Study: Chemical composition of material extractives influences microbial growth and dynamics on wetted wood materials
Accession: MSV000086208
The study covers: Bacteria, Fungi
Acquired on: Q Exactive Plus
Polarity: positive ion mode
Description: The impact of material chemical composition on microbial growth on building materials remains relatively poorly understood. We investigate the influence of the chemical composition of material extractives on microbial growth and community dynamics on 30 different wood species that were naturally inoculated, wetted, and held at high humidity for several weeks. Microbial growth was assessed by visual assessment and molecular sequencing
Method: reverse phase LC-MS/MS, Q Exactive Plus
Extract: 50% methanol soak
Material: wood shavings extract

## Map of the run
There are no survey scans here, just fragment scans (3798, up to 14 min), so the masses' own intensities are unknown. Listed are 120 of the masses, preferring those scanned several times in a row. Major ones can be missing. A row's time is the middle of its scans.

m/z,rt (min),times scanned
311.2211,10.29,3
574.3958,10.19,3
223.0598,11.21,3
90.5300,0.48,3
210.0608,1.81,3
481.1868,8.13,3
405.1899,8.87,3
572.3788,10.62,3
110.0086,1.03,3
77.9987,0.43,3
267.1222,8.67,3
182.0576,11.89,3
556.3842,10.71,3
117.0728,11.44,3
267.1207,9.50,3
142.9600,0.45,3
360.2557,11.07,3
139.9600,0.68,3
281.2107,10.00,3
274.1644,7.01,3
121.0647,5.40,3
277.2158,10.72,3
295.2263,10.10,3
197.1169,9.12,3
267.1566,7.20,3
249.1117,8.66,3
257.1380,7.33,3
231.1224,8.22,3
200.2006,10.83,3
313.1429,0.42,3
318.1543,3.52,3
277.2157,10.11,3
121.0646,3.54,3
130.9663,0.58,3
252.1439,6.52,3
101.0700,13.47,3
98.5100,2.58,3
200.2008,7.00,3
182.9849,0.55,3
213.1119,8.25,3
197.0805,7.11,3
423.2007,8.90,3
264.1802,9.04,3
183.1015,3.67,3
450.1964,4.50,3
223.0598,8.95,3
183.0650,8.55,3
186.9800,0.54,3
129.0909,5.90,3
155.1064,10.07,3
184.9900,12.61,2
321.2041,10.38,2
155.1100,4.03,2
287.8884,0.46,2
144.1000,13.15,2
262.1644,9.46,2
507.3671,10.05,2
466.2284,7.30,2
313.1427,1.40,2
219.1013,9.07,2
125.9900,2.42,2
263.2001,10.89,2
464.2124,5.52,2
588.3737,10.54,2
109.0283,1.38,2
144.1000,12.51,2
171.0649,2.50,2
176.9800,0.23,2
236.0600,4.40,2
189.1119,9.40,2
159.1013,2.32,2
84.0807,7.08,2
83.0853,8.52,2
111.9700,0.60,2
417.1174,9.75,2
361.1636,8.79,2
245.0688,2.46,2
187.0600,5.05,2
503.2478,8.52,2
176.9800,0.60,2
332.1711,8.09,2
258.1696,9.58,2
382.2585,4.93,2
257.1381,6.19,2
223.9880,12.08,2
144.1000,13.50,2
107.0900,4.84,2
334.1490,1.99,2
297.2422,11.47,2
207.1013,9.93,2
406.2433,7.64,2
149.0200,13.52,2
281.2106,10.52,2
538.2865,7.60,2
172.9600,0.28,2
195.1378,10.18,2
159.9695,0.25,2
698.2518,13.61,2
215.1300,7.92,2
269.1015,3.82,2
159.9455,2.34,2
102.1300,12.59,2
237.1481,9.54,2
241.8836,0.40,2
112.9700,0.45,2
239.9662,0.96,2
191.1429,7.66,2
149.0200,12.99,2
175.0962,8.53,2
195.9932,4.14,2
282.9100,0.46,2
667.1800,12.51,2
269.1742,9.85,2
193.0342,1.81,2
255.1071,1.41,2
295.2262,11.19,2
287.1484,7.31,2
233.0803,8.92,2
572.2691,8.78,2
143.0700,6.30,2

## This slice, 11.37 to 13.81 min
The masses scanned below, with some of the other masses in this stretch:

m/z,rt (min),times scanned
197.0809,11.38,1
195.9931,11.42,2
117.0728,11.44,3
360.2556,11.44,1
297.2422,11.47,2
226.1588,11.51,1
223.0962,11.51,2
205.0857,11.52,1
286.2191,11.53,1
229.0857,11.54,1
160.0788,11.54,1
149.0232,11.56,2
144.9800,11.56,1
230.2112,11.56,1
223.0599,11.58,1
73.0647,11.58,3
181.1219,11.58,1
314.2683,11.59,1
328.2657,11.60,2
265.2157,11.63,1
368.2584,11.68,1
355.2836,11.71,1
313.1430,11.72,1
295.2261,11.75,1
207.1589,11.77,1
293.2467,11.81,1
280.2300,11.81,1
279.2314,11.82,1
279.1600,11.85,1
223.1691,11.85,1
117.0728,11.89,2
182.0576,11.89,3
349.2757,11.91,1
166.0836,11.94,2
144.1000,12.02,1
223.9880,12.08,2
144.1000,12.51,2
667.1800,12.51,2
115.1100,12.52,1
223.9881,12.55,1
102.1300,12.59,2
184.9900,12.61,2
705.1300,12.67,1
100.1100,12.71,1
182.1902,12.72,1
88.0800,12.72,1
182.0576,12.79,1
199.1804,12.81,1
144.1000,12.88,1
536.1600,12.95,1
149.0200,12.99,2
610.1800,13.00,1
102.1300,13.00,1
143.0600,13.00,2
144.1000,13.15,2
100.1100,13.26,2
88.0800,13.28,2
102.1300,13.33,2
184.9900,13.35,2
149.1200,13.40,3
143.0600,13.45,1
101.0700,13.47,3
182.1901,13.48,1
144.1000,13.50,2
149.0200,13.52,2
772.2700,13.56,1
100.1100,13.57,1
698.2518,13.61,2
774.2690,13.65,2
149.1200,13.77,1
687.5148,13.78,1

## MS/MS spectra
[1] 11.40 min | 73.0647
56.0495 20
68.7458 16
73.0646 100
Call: Ion formula probably C4H9O+. May be an in-source fragment.

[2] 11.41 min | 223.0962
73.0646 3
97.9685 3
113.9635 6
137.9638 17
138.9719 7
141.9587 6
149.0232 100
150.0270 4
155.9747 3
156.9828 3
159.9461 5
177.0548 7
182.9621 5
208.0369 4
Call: [M+H]+ of C12H14O4; probably Diethyl phthalate, CCOC(=O)c1ccccc1C(=O)OCC or a near isomer. Class: Benzene and substituted derivatives.
Structure candidates for C12H14O4 [M+H]+, most likely first:
- 47% Diethyl phthalate, CCOC(=O)c1ccccc1C(=O)OCC
- 53% other
Peak assignments:
- 149.0232 C8H5O3+
- 177.0548 C10H9O3+

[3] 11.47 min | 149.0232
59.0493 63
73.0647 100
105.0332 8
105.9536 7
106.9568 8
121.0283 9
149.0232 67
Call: The ion is C8H5O3+. May be an in-source fragment. Some main peaks are unassigned, so the spectrum may be mixed.

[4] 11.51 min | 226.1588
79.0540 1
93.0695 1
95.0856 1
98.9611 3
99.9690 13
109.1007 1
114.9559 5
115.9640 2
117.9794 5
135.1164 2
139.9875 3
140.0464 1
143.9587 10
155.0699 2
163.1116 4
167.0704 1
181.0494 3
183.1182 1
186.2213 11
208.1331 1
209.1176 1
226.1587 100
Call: Fragments with one fitting formula: 95.0856 C7H11+, 93.0695 C7H9+, 79.0540 C6H7+.

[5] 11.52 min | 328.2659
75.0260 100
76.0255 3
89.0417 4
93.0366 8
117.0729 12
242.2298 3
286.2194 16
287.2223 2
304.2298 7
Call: Neutral losses: C3H6 to 286.2194. Candidate ion formulas, none certain: C19H38NOS+ 0.17.

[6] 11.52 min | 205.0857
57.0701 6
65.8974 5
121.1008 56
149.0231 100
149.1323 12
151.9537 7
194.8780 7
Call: Tentatively Monobutyl phthalate, CCCCOC(=O)c1ccccc1C(=O)O (C12H14O4, [M+H-H2O]+). Class: Benzene and substituted derivatives.
Structure candidates for C12H14O4 [M+H-H2O]+, most likely first:
- 54% Monobutyl phthalate, CCCCOC(=O)c1ccccc1C(=O)O
- 46% other
Peak assignments:
- 57.0701 C4H9+
- 121.1008 C9H13+
- 149.0231 C8H5O3+

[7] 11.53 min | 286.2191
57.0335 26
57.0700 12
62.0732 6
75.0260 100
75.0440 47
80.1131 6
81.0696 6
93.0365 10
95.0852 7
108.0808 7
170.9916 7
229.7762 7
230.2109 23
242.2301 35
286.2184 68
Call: Neutral losses: CO2 to 242.2301. Fragments with one fitting formula: 95.0852 C7H11+, 81.0696 C6H9+, 75.0440 C3H7O2+, 57.0700 C4H9+, 57.0335 C3H5O+.

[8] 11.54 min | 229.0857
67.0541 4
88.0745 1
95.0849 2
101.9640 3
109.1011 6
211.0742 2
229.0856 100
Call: Ion formula probably C14H13O3+.

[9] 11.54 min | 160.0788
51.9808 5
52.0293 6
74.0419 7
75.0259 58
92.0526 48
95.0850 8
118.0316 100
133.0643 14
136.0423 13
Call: Ion formula probably C7H14NOS+.
Peak assignments:
- 75.0259 C3H7S+
- 92.0526 C3H10NS+
- 95.0850 C7H11+
- 118.0316 C4H8NOS+

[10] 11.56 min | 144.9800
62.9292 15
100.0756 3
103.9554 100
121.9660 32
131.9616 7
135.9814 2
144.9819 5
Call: Reads as inorganic or metal-containing ion.

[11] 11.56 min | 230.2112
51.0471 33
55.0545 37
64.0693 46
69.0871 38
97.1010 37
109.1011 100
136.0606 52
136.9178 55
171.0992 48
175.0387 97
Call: Ion formula probably C13H28NO2+.

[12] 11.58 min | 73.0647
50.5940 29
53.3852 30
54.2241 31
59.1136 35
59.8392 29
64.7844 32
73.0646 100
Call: Ion formula probably C4H9O+. May be an in-source fragment. Some main peaks are unassigned, so the spectrum may be mixed.

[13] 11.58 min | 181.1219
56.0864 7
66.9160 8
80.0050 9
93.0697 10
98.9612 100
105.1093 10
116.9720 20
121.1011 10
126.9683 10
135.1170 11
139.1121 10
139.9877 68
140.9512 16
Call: Ion formula probably C11H17O2+. The call may need more than this one scan. Some main peaks are unassigned, so the spectrum may be mixed.

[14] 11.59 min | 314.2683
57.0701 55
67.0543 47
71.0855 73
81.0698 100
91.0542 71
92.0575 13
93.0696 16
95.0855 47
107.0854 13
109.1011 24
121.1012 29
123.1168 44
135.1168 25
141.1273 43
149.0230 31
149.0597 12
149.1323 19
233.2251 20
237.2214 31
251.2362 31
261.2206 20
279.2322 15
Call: The ion is C18H36NO3+.
Peak assignments:
- 57.0701 C4H9+
- 67.0543 C5H7+
- 71.0855 C5H11+
- 81.0698 C6H9+
- 91.0542 C7H7+
- 93.0696 C7H9+
- 95.0855 C7H11+
- 107.0854 C8H11+
- 109.1011 C8H13+
- 121.1012 C9H13+
- 123.1168 C9H15+
- 135.1168 C10H15+
- 141.1273 C9H17O+
- 149.1323 C11H17+
- 233.2251 C17H29+
- 237.2214 C16H29O+
- 251.2362 C17H31O+
- 261.2206 C18H29O+
- 279.2322 C18H31O2+

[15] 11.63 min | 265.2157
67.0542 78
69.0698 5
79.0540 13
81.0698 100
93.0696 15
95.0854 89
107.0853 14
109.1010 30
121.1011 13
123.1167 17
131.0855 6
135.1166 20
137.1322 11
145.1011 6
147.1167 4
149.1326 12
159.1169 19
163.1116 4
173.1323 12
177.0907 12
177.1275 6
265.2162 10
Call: The ion is C17H29O2+.
Peak assignments:
- 67.0542 C5H7+
- 69.0698 C5H9+
- 79.0540 C6H7+
- 81.0698 C6H9+
- 93.0696 C7H9+
- 95.0854 C7H11+
- 107.0853 C8H11+
- 109.1010 C8H13+
- 121.1011 C9H13+
- 123.1167 C9H15+
- 131.0855 C10H11+
- 135.1166 C10H15+
- 137.1322 C10H17+
- 145.1011 C11H13+
- 149.1326 C11H17+
- 163.1116 C11H15O+
- 177.1275 C12H17O+
- 265.2162 C17H29O2+ (precursor)

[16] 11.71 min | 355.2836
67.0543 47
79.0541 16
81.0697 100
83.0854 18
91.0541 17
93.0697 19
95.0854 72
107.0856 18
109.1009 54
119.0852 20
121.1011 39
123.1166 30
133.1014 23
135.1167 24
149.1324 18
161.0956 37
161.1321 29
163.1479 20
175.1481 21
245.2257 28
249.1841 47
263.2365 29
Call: C21H39O4+; most likely C21H38O4 as [M+H]+. No structure assigned.
Peak assignments:
- 67.0543 C5H7+
- 79.0541 C6H7+
- 81.0697 C6H9+
- 83.0854 C6H11+
- 91.0541 C7H7+
- 93.0697 C7H9+
- 95.0854 C7H11+
- 107.0856 C8H11+
- 109.1009 C8H13+
- 119.0852 C9H11+
- 121.1011 C9H13+
- 123.1166 C9H15+
- 133.1014 C10H13+
- 135.1167 C10H15+
- 149.1324 C11H17+
- 161.0956 C11H13O+
- 161.1321 C12H17+
- 163.1479 C12H19+
- 175.1481 C13H19+
- 245.2257 C18H29+
- 263.2365 C18H31O+

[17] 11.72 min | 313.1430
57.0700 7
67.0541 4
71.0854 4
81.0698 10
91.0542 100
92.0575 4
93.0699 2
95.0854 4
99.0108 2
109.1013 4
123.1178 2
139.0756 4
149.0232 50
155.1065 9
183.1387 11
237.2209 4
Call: The ion is C19H21O4+. Class: Benzene and substituted derivatives.
Peak assignments:
- 57.0700 C4H9+
- 71.0854 C5H11+
- 81.0698 C6H9+
- 91.0542 C7H7+
- 95.0854 C7H11+
- 149.0232 C8H5O3+
- 155.1065 C9H15O2+

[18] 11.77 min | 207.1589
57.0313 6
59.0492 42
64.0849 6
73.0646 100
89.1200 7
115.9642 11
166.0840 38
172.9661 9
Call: Ion formula probably C10H23O4+. The call may need more than this one scan.
Structure candidates for C10H22O4 [M+H]+, most likely first:
- 7% COCC(C)OCC(C)OCC(C)O
- 3% 2-[2-(2-methoxypropoxy)propoxy]propan-1-ol, COC(C)COC(C)COC(C)CO
- 3% 3-[3-(3-methoxypropoxy)propoxy]propan-1-ol, COCCCOCCCOCCCO
- 87% other
Peak assignments:
- 59.0492 C3H7O+
- 73.0646 C4H9O+

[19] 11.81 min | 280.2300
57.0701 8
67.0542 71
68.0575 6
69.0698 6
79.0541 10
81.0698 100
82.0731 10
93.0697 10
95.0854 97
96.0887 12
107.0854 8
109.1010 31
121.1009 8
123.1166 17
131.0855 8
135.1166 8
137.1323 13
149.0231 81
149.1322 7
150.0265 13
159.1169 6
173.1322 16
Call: Fragments with one fitting formula: 79.0541 C6H7+, 69.0698 C5H9+, 67.0542 C5H7+, 57.0701 C4H9+.

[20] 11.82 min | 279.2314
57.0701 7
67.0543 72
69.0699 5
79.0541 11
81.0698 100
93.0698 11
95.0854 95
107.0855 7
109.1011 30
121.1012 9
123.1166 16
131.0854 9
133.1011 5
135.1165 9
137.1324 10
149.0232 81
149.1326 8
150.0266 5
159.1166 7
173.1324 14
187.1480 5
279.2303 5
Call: The ion is C18H31O2+. Class: Fatty Acyls.
Peak assignments:
- 57.0701 C4H9+
- 67.0543 C5H7+
- 69.0699 C5H9+
- 79.0541 C6H7+
- 81.0698 C6H9+
- 93.0698 C7H9+
- 95.0854 C7H11+
- 107.0855 C8H11+
- 109.1011 C8H13+
- 121.1012 C9H13+
- 123.1166 C9H15+
- 131.0854 C10H11+
- 133.1011 C10H13+
- 135.1165 C10H15+
- 137.1324 C10H17+
- 149.1326 C11H17+
- 279.2303 C18H31O2+ (precursor)

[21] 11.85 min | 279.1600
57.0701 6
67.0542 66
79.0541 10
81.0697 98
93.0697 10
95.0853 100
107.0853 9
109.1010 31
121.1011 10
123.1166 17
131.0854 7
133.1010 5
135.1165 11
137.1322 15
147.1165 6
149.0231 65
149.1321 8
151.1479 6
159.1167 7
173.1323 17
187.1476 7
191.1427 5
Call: C16H23O4+; most likely C16H22O4 as [M+H]+. No structure assigned.
Peak assignments:
- 57.0701 C4H9+
- 67.0542 C5H7+
- 79.0541 C6H7+
- 81.0697 C6H9+
- 93.0697 C7H9+
- 95.0853 C7H11+
- 107.0853 C8H11+
- 109.1010 C8H13+
- 121.1011 C9H13+
- 123.1166 C9H15+
- 131.0854 C10H11+
- 133.1010 C10H13+
- 135.1165 C10H15+
- 137.1322 C10H17+
- 147.1165 C11H15+
- 149.0231 C8H5O3+
- 149.1321 C11H17+
- 151.1479 C11H19+
- 159.1167 C12H15+
- 173.1323 C13H17+
- 187.1476 C14H19+
- 191.1427 C13H19O+

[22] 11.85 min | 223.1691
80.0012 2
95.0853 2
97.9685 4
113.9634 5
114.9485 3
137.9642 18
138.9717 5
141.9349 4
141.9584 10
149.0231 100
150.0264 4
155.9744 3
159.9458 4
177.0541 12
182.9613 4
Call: Ion formula probably C14H23O2+. The call may need more than this one scan. Some main peaks are unassigned, so the spectrum may be mixed.

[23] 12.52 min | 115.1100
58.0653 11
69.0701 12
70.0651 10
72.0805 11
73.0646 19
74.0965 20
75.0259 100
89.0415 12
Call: Fragments with one fitting formula: 74.0965 C4H12N+, 73.0646 C4H9O+, 72.0805 C4H10N+, 70.0651 C4H8N+, 69.0701 C5H9+, 58.0653 C3H8N+.

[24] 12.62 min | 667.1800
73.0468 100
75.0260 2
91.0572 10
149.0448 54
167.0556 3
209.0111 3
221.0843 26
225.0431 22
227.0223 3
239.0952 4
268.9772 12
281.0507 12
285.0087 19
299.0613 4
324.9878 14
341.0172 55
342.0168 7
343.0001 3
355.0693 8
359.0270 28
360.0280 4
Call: Reads as siloxane background ion.

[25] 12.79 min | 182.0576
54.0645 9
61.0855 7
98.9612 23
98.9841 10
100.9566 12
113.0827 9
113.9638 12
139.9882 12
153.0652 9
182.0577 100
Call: Reads as inorganic or metal-containing ion.

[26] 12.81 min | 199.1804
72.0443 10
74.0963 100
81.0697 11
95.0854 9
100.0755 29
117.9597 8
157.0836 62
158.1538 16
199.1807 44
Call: C11H23N2O+; most likely C11H22N2O as [M+H]+. No structure assigned.
Peak assignments:
- 72.0443 C3H6NO+
- 74.0963 C4H12N+
- 81.0697 C6H9+
- 95.0854 C7H11+
- 100.0755 C5H10NO+
- 158.1538 C9H20NO+
- 199.1807 C11H23N2O+ (precursor)

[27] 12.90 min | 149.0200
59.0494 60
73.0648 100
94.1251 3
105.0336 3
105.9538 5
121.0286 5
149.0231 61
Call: Unassigned.

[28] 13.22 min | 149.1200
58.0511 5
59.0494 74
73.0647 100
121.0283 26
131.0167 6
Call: No confident match or formula.

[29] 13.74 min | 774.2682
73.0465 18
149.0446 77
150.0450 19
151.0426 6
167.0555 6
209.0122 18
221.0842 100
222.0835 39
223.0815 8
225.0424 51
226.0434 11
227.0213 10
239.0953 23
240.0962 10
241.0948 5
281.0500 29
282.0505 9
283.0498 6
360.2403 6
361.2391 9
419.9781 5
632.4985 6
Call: Reads as siloxane background ion.

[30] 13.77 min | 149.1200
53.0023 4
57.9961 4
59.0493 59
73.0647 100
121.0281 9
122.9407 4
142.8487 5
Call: Not annotated.

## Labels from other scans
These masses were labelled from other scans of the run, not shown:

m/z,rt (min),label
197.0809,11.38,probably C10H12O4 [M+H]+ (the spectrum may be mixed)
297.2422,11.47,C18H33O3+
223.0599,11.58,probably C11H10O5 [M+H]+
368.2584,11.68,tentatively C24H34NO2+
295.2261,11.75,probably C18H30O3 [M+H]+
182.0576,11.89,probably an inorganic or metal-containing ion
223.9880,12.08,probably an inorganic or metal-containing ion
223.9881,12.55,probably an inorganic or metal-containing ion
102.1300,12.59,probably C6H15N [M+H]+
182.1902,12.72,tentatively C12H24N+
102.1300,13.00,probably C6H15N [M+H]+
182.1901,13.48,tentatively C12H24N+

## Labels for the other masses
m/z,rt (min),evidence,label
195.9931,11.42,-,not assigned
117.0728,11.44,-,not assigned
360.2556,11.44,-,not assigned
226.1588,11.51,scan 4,not assigned
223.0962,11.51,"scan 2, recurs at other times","likely Diethyl phthalate or an isomer, C12H14O4 [M+H]+, usually a lab contaminant (perhaps background, or a peak's tail)"
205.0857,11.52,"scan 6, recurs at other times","tentatively Monobutyl phthalate, C12H14O4 [M+H-H2O]+, usually a lab contaminant (perhaps background, or a peak's tail)"
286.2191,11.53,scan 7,not assigned
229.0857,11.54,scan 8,tentatively C14H13O3+
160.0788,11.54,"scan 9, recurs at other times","tentatively C7H14NOS+ (perhaps background, or a peak's tail)"
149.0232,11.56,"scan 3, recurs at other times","probably C8H5O3+ (the spectrum may be mixed) (perhaps background, or a peak's tail)"
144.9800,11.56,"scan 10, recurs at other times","probably an inorganic or metal-containing ion (perhaps background, or a peak's tail)"
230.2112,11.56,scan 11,tentatively C13H28NO2+
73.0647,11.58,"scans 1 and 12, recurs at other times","tentatively C4H9O+ (perhaps background, or a peak's tail)"
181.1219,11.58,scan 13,tentatively C11H17O2+ (the spectrum may be mixed)
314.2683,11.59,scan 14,C18H36NO3+
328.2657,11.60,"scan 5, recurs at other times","not assigned (perhaps background, or a peak's tail)"
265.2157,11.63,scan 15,C17H29O2+
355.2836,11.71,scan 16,probably C21H38O4 [M+H]+
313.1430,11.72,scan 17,C19H21O4+
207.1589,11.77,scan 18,tentatively C10H23O4+
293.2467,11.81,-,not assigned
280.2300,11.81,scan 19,not assigned
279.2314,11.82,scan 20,C18H31O2+
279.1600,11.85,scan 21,probably C16H22O4 [M+H]+
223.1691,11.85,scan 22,tentatively C14H23O2+ (the spectrum may be mixed)
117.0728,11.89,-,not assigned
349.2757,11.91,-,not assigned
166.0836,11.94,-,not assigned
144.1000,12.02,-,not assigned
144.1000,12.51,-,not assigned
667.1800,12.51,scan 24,probably a siloxane background ion
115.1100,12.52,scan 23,not assigned
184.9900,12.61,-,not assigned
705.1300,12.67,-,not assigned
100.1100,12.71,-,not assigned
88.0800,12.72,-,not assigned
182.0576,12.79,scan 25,probably an inorganic or metal-containing ion
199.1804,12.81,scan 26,probably C11H22N2O [M+H]+
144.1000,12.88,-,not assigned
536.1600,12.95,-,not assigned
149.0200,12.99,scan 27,not assigned
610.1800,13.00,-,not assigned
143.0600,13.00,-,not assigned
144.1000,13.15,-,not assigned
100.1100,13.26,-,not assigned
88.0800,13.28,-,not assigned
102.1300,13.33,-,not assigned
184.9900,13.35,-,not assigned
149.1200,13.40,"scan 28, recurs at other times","not assigned (perhaps background, or a peak's tail)"
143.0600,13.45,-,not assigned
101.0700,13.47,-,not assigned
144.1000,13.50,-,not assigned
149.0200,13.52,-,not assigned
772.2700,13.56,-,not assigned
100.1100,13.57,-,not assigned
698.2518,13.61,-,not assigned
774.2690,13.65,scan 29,probably a siloxane background ion
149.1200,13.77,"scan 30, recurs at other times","not assigned (perhaps background, or a peak's tail)"
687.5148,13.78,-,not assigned